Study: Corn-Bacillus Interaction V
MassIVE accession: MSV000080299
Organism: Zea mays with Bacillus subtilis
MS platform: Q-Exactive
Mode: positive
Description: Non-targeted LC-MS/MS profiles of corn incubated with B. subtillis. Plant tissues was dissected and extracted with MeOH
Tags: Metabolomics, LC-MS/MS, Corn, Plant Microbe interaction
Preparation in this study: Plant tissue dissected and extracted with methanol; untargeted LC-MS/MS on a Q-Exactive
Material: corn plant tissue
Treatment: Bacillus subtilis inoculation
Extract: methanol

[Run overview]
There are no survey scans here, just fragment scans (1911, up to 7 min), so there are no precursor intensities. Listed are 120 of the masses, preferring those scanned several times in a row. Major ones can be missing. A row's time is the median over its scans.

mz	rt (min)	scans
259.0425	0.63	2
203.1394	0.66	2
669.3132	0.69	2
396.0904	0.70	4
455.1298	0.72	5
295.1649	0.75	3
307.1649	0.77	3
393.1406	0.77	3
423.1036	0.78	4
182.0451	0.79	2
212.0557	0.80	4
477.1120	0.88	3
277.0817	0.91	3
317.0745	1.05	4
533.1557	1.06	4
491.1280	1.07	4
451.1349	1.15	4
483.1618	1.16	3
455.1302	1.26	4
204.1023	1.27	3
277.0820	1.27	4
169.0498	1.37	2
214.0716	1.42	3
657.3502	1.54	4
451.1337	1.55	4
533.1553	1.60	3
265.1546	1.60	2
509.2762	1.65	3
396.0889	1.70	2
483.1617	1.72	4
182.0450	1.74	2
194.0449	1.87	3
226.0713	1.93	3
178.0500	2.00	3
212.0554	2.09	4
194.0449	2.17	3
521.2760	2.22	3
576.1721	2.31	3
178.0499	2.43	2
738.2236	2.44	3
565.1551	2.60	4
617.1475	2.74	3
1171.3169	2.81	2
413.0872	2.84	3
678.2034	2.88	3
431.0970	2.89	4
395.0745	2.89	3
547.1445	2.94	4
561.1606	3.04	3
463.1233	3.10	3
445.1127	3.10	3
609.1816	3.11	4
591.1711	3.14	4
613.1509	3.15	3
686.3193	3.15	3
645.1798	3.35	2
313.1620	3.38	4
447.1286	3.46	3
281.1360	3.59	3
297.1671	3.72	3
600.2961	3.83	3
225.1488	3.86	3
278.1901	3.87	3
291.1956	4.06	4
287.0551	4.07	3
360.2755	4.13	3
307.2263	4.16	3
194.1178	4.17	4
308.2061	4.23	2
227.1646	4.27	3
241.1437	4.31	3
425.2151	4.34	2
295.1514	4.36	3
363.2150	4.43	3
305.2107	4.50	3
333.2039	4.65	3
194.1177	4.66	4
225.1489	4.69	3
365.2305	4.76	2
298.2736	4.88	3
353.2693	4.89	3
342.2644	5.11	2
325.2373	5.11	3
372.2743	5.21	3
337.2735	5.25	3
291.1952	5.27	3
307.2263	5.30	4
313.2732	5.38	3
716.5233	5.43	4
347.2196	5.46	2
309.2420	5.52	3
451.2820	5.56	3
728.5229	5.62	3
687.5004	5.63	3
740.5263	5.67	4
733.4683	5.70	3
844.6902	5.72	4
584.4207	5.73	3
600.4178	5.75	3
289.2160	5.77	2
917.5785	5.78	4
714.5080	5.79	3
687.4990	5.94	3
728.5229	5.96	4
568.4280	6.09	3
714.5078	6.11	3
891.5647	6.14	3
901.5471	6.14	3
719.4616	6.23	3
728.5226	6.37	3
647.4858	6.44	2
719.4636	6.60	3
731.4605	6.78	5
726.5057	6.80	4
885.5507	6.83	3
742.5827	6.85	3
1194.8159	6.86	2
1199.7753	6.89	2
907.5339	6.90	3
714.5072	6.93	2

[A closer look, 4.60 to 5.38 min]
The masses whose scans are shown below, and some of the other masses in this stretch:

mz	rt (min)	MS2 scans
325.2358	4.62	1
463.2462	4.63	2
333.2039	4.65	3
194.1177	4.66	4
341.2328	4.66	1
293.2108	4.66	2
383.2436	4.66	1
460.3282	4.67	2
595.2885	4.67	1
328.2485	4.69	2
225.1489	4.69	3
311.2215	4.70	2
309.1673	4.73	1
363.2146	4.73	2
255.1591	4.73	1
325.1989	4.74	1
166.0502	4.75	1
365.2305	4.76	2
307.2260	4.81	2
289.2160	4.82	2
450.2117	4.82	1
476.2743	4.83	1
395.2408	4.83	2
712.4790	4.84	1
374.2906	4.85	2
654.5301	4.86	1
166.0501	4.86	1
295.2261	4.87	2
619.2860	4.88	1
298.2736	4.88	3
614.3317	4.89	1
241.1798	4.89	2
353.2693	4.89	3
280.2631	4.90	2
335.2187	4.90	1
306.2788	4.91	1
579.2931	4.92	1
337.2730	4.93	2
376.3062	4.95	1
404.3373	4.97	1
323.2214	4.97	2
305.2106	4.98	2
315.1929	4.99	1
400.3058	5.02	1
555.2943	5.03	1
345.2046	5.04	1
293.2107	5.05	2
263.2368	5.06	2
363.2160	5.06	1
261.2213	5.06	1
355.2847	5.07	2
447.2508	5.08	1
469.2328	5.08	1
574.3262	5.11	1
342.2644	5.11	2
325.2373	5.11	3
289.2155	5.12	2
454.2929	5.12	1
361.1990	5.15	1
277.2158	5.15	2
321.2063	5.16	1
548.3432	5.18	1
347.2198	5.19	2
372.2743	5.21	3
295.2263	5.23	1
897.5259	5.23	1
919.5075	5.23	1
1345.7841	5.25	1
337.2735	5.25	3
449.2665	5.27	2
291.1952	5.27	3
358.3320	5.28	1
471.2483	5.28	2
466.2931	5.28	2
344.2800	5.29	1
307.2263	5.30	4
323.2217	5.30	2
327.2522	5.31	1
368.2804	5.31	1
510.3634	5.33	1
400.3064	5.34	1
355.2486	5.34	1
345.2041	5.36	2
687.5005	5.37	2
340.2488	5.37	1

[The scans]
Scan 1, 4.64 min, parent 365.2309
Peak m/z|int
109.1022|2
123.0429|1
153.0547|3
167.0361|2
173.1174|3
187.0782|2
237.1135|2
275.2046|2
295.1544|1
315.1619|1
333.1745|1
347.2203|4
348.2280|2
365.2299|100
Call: Neutral losses: H2O to 347.2203. Fragments with one fitting formula: 173.1174 C9H17O3+, 153.0547 C8H9O3+.

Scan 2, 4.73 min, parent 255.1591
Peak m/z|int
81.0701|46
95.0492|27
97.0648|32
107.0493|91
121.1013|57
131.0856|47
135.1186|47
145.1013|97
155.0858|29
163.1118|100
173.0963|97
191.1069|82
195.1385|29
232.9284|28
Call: C14H23O4+; most likely C14H22O4 as [M+H]+. No structure assigned.
Possible structures for C14H22O4 [M+H]+ (probability):
0.08 ethyl 7-(3-hydroxy-5-oxocyclopenten-1-yl)heptanoate, CCOC(=O)CCCCCCC1=CC(O)CC1=O
0.04 7-(3-ethoxy-5-oxocyclopenten-1-yl)heptanoic acid, CCOC1C=C(CCCCCCC(=O)O)C(=O)C1
0.88 other
Assigned peaks:
81.0701: C6H9+
95.0492: C6H7O+
97.0648: C6H9O+
107.0493: C7H7O+
121.1013: C9H13+
131.0856: C10H11+
145.1013: C11H13+
155.0858: C12H11+
163.1118: C11H15O+
173.0963: C12H13O+
191.1069: C12H15O2+
195.1385: C12H19O2+

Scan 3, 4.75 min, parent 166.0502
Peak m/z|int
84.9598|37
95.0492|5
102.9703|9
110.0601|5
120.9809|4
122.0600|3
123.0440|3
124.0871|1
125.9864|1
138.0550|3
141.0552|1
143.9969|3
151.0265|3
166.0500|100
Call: Reads as calcium adduct ion (CaC2H12N3O3+).

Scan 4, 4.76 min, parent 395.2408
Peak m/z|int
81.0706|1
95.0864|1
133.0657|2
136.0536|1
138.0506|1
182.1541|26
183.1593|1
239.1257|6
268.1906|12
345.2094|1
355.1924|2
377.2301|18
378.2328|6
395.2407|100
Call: Ion formula probably C20H36NaO6+. This scan alone may not settle the call.

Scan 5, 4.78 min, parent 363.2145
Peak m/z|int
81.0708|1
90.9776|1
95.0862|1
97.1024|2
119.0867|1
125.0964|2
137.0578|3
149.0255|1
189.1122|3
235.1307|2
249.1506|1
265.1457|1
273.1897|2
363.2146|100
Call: C19H32NaO5+; most likely C19H32O5 as [M+Na]+. No structure assigned. This scan alone may not settle the call.
Assigned peaks:
81.0708: C6H9+
95.0862: C7H11+
125.0964: C8H13O+
137.0578: C6H10NaO2+
189.1122: C9H17O4+
235.1307: C12H20NaO3+
363.2146: C19H32NaO5+ (precursor)

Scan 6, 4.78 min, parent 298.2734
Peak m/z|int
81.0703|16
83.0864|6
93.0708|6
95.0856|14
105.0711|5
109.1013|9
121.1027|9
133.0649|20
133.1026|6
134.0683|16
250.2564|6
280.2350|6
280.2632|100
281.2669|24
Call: C18H36NO2+; most likely C18H35NO2 as [M+H]+. No structure assigned. This scan alone may not settle the call.
Assigned peaks:
81.0703: C6H9+
83.0864: C6H11+
93.0708: C7H9+
95.0856: C7H11+
109.1013: C8H13+
280.2632: C18H34NO+

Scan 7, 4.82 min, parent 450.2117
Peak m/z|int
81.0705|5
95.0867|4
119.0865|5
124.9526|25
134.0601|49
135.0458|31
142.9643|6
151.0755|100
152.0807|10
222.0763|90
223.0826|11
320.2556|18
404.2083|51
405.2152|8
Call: Ion formula probably C23H32NO8+.
Possible structures for C23H31NO8 [M+H]+ (probability):
0.08 COc1ccc(CNCCc2ccc(OC3OC(CO)C(O)C(O)C3O)cc2)cc1OC
0.04 COc1ccc(CNCCc2cccc(OC3OC(CO)C(O)C(O)C3O)c2)cc1OC
0.88 other
Assigned peaks:
81.0705: C6H9+
119.0865: C9H11+
134.0601: C8H8NO+
151.0755: C9H11O2+
222.0763: C11H12NO4+
404.2083: C22H30NO6+

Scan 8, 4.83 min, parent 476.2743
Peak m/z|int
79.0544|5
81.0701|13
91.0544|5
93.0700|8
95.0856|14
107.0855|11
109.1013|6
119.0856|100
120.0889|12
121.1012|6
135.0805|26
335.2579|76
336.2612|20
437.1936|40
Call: The ion is C23H43NO7P+. Likely class: Glycerophospholipids.
Assigned peaks:
79.0544: C6H7+
81.0701: C6H9+
91.0544: C7H7+
93.0700: C7H9+
95.0856: C7H11+
107.0855: C8H11+
109.1013: C8H13+
119.0856: C9H11+
121.1012: C9H13+
135.0805: C9H11O+
335.2579: C21H35O3+

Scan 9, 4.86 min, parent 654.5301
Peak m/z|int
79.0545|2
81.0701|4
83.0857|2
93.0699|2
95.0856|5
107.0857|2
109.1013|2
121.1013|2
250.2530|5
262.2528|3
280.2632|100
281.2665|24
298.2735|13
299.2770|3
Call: Candidate ion formulas, none certain: C38H72NO7+ 0.59. If C38H72NO7+: assigned product ions: 298.2735 C18H36NO2+, 280.2632 C18H34NO+, 250.2530 C17H32N+, 95.0856 C7H11+.

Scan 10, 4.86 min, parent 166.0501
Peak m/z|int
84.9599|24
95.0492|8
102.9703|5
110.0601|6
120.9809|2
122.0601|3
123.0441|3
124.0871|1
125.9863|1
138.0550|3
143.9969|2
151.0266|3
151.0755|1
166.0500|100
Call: Reads as calcium adduct ion (CaC2H12N3O3+).

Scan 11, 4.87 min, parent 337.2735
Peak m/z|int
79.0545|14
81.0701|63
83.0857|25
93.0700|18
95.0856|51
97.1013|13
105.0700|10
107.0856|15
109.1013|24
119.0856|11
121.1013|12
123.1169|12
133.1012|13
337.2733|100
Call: Tentatively the lipid MG 18:2 (C21H38O4, [M+H-H2O]+).
Assigned peaks:
79.0545: C6H7+
81.0701: C6H9+
83.0857: C6H11+
93.0700: C7H9+
95.0856: C7H11+
97.1013: C7H13+
105.0700: C8H9+
107.0856: C8H11+
109.1013: C8H13+
119.0856: C9H11+
121.1013: C9H13+
123.1169: C9H15+
133.1012: C10H13+
337.2733: C21H37O3+ (precursor)

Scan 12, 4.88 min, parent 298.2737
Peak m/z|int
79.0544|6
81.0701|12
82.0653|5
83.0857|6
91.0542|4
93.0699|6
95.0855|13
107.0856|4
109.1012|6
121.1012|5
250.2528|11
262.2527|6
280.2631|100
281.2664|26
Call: Tentatively the lipid SPB 18:2;O2 (C18H35NO2, [M+H]+).
Assigned peaks:
79.0544: C6H7+
81.0701: C6H9+
82.0653: C5H8N+
83.0857: C6H11+
91.0542: C7H7+
93.0699: C7H9+
95.0855: C7H11+
109.1012: C8H13+
121.1012: C9H13+
250.2528: C17H32N+
262.2527: C18H32N+
280.2631: C18H34NO+

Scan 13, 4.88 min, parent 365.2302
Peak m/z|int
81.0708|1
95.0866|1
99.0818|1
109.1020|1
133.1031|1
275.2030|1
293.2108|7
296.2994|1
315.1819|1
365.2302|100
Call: C19H34NaO5+; most likely C19H34O5 as [M+Na]+. No structure assigned. This ion alone may not settle the call.
Assigned peaks:
81.0708: C6H9+
95.0866: C7H11+
109.1020: C8H13+
293.2108: C18H29O3+
365.2302: C19H34NaO5+ (precursor)

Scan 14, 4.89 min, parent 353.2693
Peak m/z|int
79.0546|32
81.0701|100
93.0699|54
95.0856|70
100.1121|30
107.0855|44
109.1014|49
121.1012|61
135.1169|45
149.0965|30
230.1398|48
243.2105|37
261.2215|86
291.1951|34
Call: Tentatively the lipid MG 18:3 (C21H36O4, [M+H]+).
Assigned peaks:
79.0546: C6H7+
81.0701: C6H9+
93.0699: C7H9+
95.0856: C7H11+
107.0855: C8H11+
109.1014: C8H13+
121.1012: C9H13+
135.1169: C10H15+
149.0965: C10H13O+
243.2105: C18H27+
261.2215: C18H29O+
291.1951: C18H27O3+

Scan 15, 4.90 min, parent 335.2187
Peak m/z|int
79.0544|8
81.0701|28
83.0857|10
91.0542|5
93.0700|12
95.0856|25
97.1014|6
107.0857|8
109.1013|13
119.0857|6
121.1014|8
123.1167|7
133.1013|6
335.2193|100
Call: C18H32NaO4+; most likely C18H32O4 as [M+Na]+. No structure assigned.
Assigned peaks:
79.0544: C6H7+
81.0701: C6H9+
83.0857: C6H11+
91.0542: C7H7+
93.0700: C7H9+
95.0856: C7H11+
97.1014: C7H13+
107.0857: C8H11+
109.1013: C8H13+
119.0857: C9H11+
121.1014: C9H13+
123.1167: C9H15+
133.1013: C10H13+
335.2193: C18H32NaO4+ (precursor)

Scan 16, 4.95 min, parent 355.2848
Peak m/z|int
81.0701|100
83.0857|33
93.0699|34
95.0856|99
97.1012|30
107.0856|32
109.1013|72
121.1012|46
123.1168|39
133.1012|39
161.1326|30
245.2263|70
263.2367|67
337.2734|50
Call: C21H39O4+; most likely C21H38O4 as [M+H]+. No structure assigned.
Assigned peaks:
81.0701: C6H9+
83.0857: C6H11+
93.0699: C7H9+
95.0856: C7H11+
97.1012: C7H13+
107.0856: C8H11+
109.1013: C8H13+
121.1012: C9H13+
123.1168: C9H15+
133.1012: C10H13+
161.1326: C12H17+
245.2263: C18H29+
263.2367: C18H31O+
337.2734: C21H37O3+

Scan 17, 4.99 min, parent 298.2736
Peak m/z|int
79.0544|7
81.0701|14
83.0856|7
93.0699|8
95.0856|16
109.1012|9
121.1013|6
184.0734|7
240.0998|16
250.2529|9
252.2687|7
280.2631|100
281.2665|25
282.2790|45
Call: C18H36NO2+; most likely C18H35NO2 as [M+H]+. No structure assigned.
Assigned peaks:
79.0544: C6H7+
81.0701: C6H9+
83.0856: C6H11+
93.0699: C7H9+
95.0856: C7H11+
109.1012: C8H13+
121.1013: C9H13+
250.2529: C17H32N+
252.2687: C17H34N+
280.2631: C18H34NO+

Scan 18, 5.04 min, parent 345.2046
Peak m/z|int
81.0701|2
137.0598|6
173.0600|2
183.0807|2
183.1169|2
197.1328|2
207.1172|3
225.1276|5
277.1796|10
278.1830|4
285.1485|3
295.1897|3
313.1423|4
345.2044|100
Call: C19H30NaO4+; most likely C19H30O4 as [M+Na]+. No structure assigned. This scan alone may not settle the call.
Assigned peaks:
81.0701: C6H9+
137.0598: C8H9O2+
173.0600: C11H9O2+
183.0807: C13H11O+
183.1169: C14H15+
207.1172: C16H15+
225.1276: C16H17O+
277.1796: C17H25O3+
295.1897: C17H27O4+
345.2044: C19H30NaO4+ (precursor)

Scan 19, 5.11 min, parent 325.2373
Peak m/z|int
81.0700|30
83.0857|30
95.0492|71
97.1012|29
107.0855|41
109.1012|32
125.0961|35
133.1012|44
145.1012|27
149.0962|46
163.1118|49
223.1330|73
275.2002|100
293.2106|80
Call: Tentatively the lipid FA 18:3;O2 methyl ester (C19H32O4, [M+H]+).
Assigned peaks:
81.0700: C6H9+
83.0857: C6H11+
95.0492: C6H7O+
97.1012: C7H13+
107.0855: C8H11+
109.1012: C8H13+
125.0961: C8H13O+
133.1012: C10H13+
145.1012: C11H13+
149.0962: C10H13O+
163.1118: C11H15O+
223.1330: C13H19O3+
275.2002: C18H27O2+
293.2106: C18H29O3+

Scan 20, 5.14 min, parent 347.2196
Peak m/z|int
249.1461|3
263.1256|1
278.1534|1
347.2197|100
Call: Appears at about the same time as scan 19, and together they fit one molecule, C19H32O4, as [M+H]+ there and [M+Na]+ here. So this ion is probably C19H32NaO4+.
Assigned peaks:
249.1461: C13H22NaO3+
263.1256: C13H20NaO4+
347.2197: C19H32NaO4+ (precursor)

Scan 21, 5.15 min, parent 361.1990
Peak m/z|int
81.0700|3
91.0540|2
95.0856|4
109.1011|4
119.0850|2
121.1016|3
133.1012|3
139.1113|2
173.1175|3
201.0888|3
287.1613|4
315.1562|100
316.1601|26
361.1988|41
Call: C19H30NaO5+; most likely C19H30O5 as [M+Na]+. No structure assigned.
Assigned peaks:
109.1011: C8H13+
287.1613: C16H24NaO3+
315.1562: C17H24NaO4+
361.1988: C19H30NaO5+ (precursor)

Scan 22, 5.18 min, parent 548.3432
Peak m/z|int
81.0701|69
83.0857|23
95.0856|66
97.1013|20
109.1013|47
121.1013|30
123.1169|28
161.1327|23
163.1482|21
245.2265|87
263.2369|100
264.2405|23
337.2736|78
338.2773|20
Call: C27H50NO10+; most likely C27H46O10 as [M+NH4]+. No structure assigned. Likely class: Fatty Acyls.
Assigned peaks:
81.0701: C6H9+
83.0857: C6H11+
95.0856: C7H11+
97.1013: C7H13+
109.1013: C8H13+
121.1013: C9H13+
123.1169: C9H15+
161.1327: C12H17+
163.1482: C12H19+
245.2265: C18H29+
263.2369: C18H31O+
337.2736: C21H37O3+

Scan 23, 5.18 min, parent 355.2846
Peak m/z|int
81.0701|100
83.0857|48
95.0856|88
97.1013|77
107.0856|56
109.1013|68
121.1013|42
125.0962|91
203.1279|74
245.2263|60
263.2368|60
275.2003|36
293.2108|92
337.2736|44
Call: C21H39O4+; most likely C21H38O4 as [M+H]+. No structure assigned.
Assigned peaks:
81.0701: C6H9+
83.0857: C6H11+
95.0856: C7H11+
97.1013: C7H13+
107.0856: C8H11+
109.1013: C8H13+
121.1013: C9H13+
125.0962: C8H13O+
203.1279: C10H19O4+
245.2263: C18H29+
263.2368: C18H31O+
275.2003: C18H27O2+
293.2108: C18H29O3+
337.2736: C21H37O3+

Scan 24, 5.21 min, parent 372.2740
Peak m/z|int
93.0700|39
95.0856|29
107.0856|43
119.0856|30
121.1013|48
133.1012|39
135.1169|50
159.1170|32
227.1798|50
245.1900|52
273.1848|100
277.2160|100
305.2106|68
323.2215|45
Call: C20H38NO5+; most likely C20H34O5 as [M+NH4]+. No structure assigned.
Assigned peaks:
93.0700: C7H9+
95.0856: C7H11+
107.0856: C8H11+
119.0856: C9H11+
121.1013: C9H13+
133.1012: C10H13+
135.1169: C10H15+
159.1170: C12H15+
227.1798: C17H23+
245.1900: C17H25O+
273.1848: C18H25O2+
277.2160: C18H29O2+
305.2106: C19H29O3+
323.2215: C19H31O4+

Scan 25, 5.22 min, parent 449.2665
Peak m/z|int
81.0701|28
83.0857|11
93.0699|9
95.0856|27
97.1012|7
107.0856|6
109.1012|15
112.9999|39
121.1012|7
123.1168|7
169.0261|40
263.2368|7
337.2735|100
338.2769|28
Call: C22H42O7P+; most likely C22H41O7P as [M+H]+. No structure assigned. Likely class: Glycerophospholipids.
Possible structures for C22H41O7P [M+H]+ (probability):
0.44 CCCCCC=CCC=CCCCCCCCC(=O)OCC(O)COP(=O)(O)OC
0.05 CCCCCC=CCC=CCCCCCCCC(=O)OC(CO)COP(=O)(O)OC (in silico)
0.51 other
Assigned peaks:
81.0701: C6H9+
83.0857: C6H11+
93.0699: C7H9+
95.0856: C7H11+
97.1012: C7H13+
107.0856: C8H11+
109.1012: C8H13+
112.9999: CH6O4P+
121.1012: C9H13+
123.1168: C9H15+
169.0261: C4H10O5P+
263.2368: C18H31O+
337.2735: C21H37O3+

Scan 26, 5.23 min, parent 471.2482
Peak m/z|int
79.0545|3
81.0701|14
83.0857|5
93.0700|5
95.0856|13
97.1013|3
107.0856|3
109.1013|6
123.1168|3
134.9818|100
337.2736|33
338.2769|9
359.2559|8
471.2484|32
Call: Elutes with scan 25, and together they fit one molecule, C22H41O7P, as [M+H]+ there and [M+Na]+ here. That would make the ion C22H41NaO7P+.
Possible structures for C22H41O7P [M+Na]+ (probability):
0.43 CCCCCC=CCC=CCCCCCCCC(=O)OCC(O)COP(=O)(O)OC
0.06 CCCCCC=CCC=CCCCCCCCC(=O)OC(CO)COP(=O)(O)OC (in silico)
0.51 other
Assigned peaks:
81.0701: C6H9+
83.0857: C6H11+
93.0700: C7H9+
95.0856: C7H11+
109.1013: C8H13+
134.9818: CH5NaO4P+
337.2736: C21H37O3+
359.2559: C21H36NaO3+
471.2484: C22H41NaO7P+ (precursor)

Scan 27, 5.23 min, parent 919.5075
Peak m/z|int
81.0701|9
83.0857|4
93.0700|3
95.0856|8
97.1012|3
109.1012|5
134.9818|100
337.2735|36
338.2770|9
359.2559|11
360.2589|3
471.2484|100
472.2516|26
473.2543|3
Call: Comes out with scan 25, and the two masses fit one molecule, C22H41O7P, as [M+H]+ there and [2M+Na]+ here. The ion is then C44H82NaO14P2+.
Assigned peaks:
81.0701: C6H9+
83.0857: C6H11+
95.0856: C7H11+
109.1012: C8H13+
134.9818: CH5NaO4P+
337.2735: C21H37O3+
359.2559: C21H36NaO3+
471.2484: C22H41NaO7P+

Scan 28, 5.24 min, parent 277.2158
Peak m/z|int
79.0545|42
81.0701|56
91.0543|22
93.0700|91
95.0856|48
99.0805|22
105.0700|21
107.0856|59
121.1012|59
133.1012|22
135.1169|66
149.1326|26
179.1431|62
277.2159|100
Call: The ion is C18H29O2+.
Assigned peaks:
79.0545: C6H7+
81.0701: C6H9+
91.0543: C7H7+
93.0700: C7H9+
95.0856: C7H11+
99.0805: C6H11O+
105.0700: C8H9+
107.0856: C8H11+
121.1012: C9H13+
133.1012: C10H13+
135.1169: C10H15+
149.1326: C11H17+
179.1431: C12H19O+
277.2159: C18H29O2+ (precursor)

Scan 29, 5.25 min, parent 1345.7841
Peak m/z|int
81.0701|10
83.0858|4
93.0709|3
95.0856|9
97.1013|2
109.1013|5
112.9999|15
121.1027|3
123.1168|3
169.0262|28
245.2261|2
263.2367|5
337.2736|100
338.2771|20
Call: Fragments with one fitting formula: 109.1013 C8H13+, 95.0856 C7H11+, 81.0701 C6H9+.

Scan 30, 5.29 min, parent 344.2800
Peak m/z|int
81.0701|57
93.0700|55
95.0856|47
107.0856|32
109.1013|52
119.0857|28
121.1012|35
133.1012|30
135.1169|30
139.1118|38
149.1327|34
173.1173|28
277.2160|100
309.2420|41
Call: C19H38NO4+; most likely C19H34O4 as [M+NH4]+. No structure assigned. Likely class: Fatty Acyls.
Assigned peaks:
81.0701: C6H9+
93.0700: C7H9+
95.0856: C7H11+
107.0856: C8H11+
109.1013: C8H13+
119.0857: C9H11+
121.1012: C9H13+
133.1012: C10H13+
135.1169: C10H15+
139.1118: C9H15O+
149.1327: C11H17+
173.1173: C9H17O3+
277.2160: C18H29O2+
309.2420: C19H33O3+

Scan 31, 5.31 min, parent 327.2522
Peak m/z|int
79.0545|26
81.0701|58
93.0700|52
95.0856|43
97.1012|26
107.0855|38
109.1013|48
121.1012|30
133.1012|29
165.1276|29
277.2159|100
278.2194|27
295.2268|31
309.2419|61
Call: Elutes with scan 30, and the two masses fit one molecule, C19H34O4, as [M+NH4]+ there and [M+H]+ here. That would make the ion C19H35O4+.
Assigned peaks:
79.0545: C6H7+
81.0701: C6H9+
93.0700: C7H9+
95.0856: C7H11+
97.1012: C7H13+
107.0855: C8H11+
109.1013: C8H13+
121.1012: C9H13+
133.1012: C10H13+
165.1276: C11H17O+
277.2159: C18H29O2+
295.2268: C18H31O3+
309.2419: C19H33O3+

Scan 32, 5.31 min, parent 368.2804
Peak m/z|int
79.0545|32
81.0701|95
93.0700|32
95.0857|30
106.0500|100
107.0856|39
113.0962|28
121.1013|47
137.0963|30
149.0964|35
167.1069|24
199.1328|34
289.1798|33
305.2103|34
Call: The ion is C21H38NO4+. Likely class: Carboxylic acids and derivatives.
Assigned peaks:
79.0545: C6H7+
81.0701: C6H9+
93.0700: C7H9+
95.0857: C7H11+
106.0500: C3H8NO3+
107.0856: C8H11+
113.0962: C7H13O+
121.1013: C9H13+
137.0963: C9H13O+
149.0964: C10H13O+
167.1069: C10H15O2+
199.1328: C11H19O3+
305.2103: C19H29O3+

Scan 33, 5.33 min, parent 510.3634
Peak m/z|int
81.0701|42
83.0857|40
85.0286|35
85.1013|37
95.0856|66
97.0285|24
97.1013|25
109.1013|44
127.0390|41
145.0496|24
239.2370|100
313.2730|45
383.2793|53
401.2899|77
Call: C25H52NO9+; most likely C25H48O9 as [M+NH4]+. No structure assigned.
Possible structures for C25H48O9 [M+NH4]+ (probability):
0.14 CCCCCCCCCCCCCCCC(=O)OCC1OC(OCC(O)CO)C(O)C(O)C1O
0.03 CCCCCCCCCCCCCCCC(=O)OCC1OC(OC(CO)CO)C(O)C(O)C1O (in silico)
0.83 other
Assigned peaks:
81.0701: C6H9+
83.0857: C6H11+
85.0286: C4H5O2+
85.1013: C6H13+
95.0856: C7H11+
97.0285: C5H5O2+
97.1013: C7H13+
109.1013: C8H13+
127.0390: C6H7O3+
145.0496: C6H9O4+
239.2370: C16H31O+
313.2730: C19H37O3+
383.2793: C22H39O5+
401.2899: C22H41O6+

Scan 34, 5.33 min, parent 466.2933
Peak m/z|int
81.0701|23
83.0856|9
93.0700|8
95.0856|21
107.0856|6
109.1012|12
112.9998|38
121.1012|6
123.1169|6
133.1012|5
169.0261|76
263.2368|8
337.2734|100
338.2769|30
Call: Elutes with scan 25, and the two masses fit one molecule, C22H41O7P, as [M+H]+ there and [M+NH4]+ here. Tentatively CCCCCC=CCC=CCCCCCCCC(=O)OCC(O)COP(=O)(O)OC or a related isomer (C22H41O7P, [M+NH4]+). Likely class: Glycerophospholipids.
Assigned peaks:
81.0701: C6H9+
83.0856: C6H11+
93.0700: C7H9+
95.0856: C7H11+
107.0856: C8H11+
109.1012: C8H13+
112.9998: CH6O4P+
121.1012: C9H13+
123.1169: C9H15+
133.1012: C10H13+
169.0261: C4H10O5P+
263.2368: C18H31O+
337.2734: C21H37O3+

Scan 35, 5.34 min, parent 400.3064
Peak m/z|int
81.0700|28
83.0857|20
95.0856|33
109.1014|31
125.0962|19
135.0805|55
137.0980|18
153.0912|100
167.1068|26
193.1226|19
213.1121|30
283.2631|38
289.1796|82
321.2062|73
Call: C22H42NO5+; most likely C22H38O5 as [M+NH4]+. No structure assigned.
Assigned peaks:
81.0700: C6H9+
83.0857: C6H11+
95.0856: C7H11+
109.1014: C8H13+
125.0962: C8H13O+
135.0805: C9H11O+
153.0912: C9H13O2+
167.1068: C10H15O2+
193.1226: C12H17O2+
213.1121: C11H17O4+
283.2631: C18H35O2+

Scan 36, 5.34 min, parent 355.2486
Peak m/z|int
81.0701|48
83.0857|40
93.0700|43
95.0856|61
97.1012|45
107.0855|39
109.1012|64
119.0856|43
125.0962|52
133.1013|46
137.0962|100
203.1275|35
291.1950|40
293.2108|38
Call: The ion is C20H35O5+.
Assigned peaks:
81.0701: C6H9+
83.0857: C6H11+
93.0700: C7H9+
95.0856: C7H11+
97.1012: C7H13+
107.0855: C8H11+
109.1012: C8H13+
119.0856: C9H11+
125.0962: C8H13O+
133.1013: C10H13+
137.0962: C9H13O+
203.1275: C10H19O4+
291.1950: C18H27O3+
293.2108: C18H29O3+

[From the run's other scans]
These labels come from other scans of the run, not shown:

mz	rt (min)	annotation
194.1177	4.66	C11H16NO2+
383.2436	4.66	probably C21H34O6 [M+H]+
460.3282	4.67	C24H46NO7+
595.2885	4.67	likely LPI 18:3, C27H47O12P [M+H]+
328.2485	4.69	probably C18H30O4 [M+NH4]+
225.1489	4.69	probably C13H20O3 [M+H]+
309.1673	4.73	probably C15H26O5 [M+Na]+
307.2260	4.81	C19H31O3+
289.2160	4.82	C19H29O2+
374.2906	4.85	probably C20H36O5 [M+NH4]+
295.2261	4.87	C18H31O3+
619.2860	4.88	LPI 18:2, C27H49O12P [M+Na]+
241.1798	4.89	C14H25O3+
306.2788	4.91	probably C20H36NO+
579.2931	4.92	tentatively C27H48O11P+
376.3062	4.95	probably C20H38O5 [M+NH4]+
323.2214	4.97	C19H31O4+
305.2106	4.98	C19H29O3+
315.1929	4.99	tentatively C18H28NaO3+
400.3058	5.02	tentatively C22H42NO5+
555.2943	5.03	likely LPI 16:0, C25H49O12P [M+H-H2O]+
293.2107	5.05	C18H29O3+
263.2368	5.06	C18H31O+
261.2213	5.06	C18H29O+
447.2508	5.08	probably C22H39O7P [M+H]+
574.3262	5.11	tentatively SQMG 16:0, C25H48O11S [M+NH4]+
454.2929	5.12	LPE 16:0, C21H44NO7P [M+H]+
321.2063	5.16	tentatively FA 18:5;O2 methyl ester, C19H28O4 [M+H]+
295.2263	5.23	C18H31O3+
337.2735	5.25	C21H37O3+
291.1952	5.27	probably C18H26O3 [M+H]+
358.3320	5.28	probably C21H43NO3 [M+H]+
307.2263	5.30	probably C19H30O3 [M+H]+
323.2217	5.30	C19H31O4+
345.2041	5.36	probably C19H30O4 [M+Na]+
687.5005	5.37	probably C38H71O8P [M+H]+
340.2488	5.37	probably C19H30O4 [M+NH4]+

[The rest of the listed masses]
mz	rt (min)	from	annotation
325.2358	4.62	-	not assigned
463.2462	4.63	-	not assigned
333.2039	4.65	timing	probably [M+Na]+ of the molecule that gives 328.2485 (C18H30O4)
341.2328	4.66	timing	probably [M+H]+ of the molecule that gives 363.2146 (C19H32O5)
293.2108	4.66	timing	probably [M+H-H2O]+ of the molecule that gives 328.2485 (C18H30O4)
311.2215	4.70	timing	probably [M+H]+ of the molecule that gives 328.2485 (C18H30O4)
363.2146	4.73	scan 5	probably C19H32O5 [M+Na]+
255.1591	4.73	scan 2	probably C14H22O4 [M+H]+
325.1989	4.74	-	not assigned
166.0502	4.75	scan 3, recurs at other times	probably a calcium adduct ion (perhaps background, or a peak's tail)
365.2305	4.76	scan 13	probably C19H34O5 [M+Na]+
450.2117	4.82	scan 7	tentatively C23H32NO8+
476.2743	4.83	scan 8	C23H43NO7P+
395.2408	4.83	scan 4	tentatively C20H36NaO6+
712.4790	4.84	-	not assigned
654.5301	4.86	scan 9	not assigned
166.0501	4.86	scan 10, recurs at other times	probably a calcium adduct ion (perhaps background, or a peak's tail)
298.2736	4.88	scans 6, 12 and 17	tentatively SPB 18:2;O2, C18H35NO2 [M+H]+
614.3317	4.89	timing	probably [M+NH4]+ of the molecule that gives 619.2860 (LPI 18:2)
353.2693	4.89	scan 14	tentatively MG 18:3, C21H36O4 [M+H]+
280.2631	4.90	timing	probably [M+H-H2O]+ of the molecule that gives 298.2736 (tentatively SPB 18:2;O2)
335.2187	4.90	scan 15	probably C18H32O4 [M+Na]+
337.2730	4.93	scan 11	tentatively MG 18:2, C21H38O4 [M+H-H2O]+
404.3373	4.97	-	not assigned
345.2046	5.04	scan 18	probably C19H30O4 [M+Na]+
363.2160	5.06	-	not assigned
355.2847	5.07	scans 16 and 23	probably C21H38O4 [M+H]+
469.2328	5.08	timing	probably [M+Na]+ of the molecule that gives 447.2508 (C22H39O7P)
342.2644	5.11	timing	probably [M+NH4]+ of the molecule that gives 325.2373 (tentatively FA 18:3;O2 methyl ester)
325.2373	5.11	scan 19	tentatively FA 18:3;O2 methyl ester, C19H32O4 [M+H]+
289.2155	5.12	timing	probably [M+H-2H2O]+ of the molecule that gives 325.2373 (tentatively FA 18:3;O2 methyl ester)
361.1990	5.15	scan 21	probably C19H30O5 [M+Na]+
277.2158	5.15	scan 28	C18H29O2+
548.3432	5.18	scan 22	probably C27H46O10 [M+NH4]+
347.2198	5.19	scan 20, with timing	probably [M+Na]+ of the molecule that gives 325.2373 (tentatively FA 18:3;O2 methyl ester)
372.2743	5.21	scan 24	probably C20H34O5 [M+NH4]+
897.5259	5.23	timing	probably [2M+H]+ of the molecule that gives 466.2931 (tentatively CCCCCC=CCC=CCCCCCCCC(=O)OCC(O)COP(=O)(O)OC or an isomer)
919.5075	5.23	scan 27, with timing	probably [2M+Na]+ of the molecule that gives 466.2931 (tentatively CCCCCC=CCC=CCCCCCCCC(=O)OCC(O)COP(=O)(O)OC or an isomer)
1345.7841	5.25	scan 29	not assigned
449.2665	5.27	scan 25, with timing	probably [M+H]+ of the molecule that gives 466.2931 (tentatively CCCCCC=CCC=CCCCCCCCC(=O)OCC(O)COP(=O)(O)OC or an isomer)
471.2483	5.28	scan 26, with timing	probably [M+Na]+ of the molecule that gives 466.2931 (tentatively CCCCCC=CCC=CCCCCCCCC(=O)OCC(O)COP(=O)(O)OC or an isomer)
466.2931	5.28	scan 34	tentatively CCCCCC=CCC=CCCCCCCCC(=O)OCC(O)COP(=O)(O)OC or an isomer, C22H41O7P [M+NH4]+
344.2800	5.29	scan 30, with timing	probably [M+NH4]+ of the molecule that gives 327.2522 (C19H34O4)
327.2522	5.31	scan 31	probably C19H34O4 [M+H]+
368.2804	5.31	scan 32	C21H38NO4+
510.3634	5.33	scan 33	probably C25H48O9 [M+NH4]+
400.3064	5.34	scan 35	probably C22H38O5 [M+NH4]+
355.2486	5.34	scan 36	C20H35O5+

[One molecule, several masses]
- At 4.69 min, 4 masses probably come from one molecule, C18H30O4: 328.2485 [M+NH4]+, 311.2215 [M+H]+, 333.2039 [M+Na]+ and 293.2108 [M+H-H2O]+.
- At 4.73 min, 2 masses probably come from one molecule, C19H32O5: 363.2146 [M+Na]+ and 341.2328 [M+H]+.
- At 4.88 min, 2 masses probably come from one molecule, LPI 18:2 (C27H49O12P): 619.2860 [M+Na]+ and 614.3317 [M+NH4]+.
- At 4.88 min, 2 masses probably come from one molecule, tentatively SPB 18:2;O2 (C18H35NO2): 298.2736 [M+H]+ and 280.2631 [M+H-H2O]+.
- At 5.08 min, 2 masses probably come from one molecule, C22H39O7P: 447.2508 [M+H]+ and 469.2328 [M+Na]+.
- At 5.11 min, 4 masses probably come from one molecule, tentatively FA 18:3;O2 methyl ester (C19H32O4): 325.2373 [M+H]+, 347.2198 [M+Na]+, 342.2644 [M+NH4]+ and 289.2155 [M+H-2H2O]+.
- At 5.28 min, 5 masses probably come from one molecule, tentatively CCCCCC=CCC=CCCCCCCCC(=O)OCC(O)COP(=O)(O)OC or an isomer (C22H41O7P): 466.2931 [M+NH4]+, 449.2665 [M+H]+, 471.2483 [M+Na]+, 897.5259 [2M+H]+ and 919.5075 [2M+Na]+.
- At 5.31 min, 2 masses probably come from one molecule, C19H34O4: 327.2522 [M+H]+ and 344.2800 [M+NH4]+.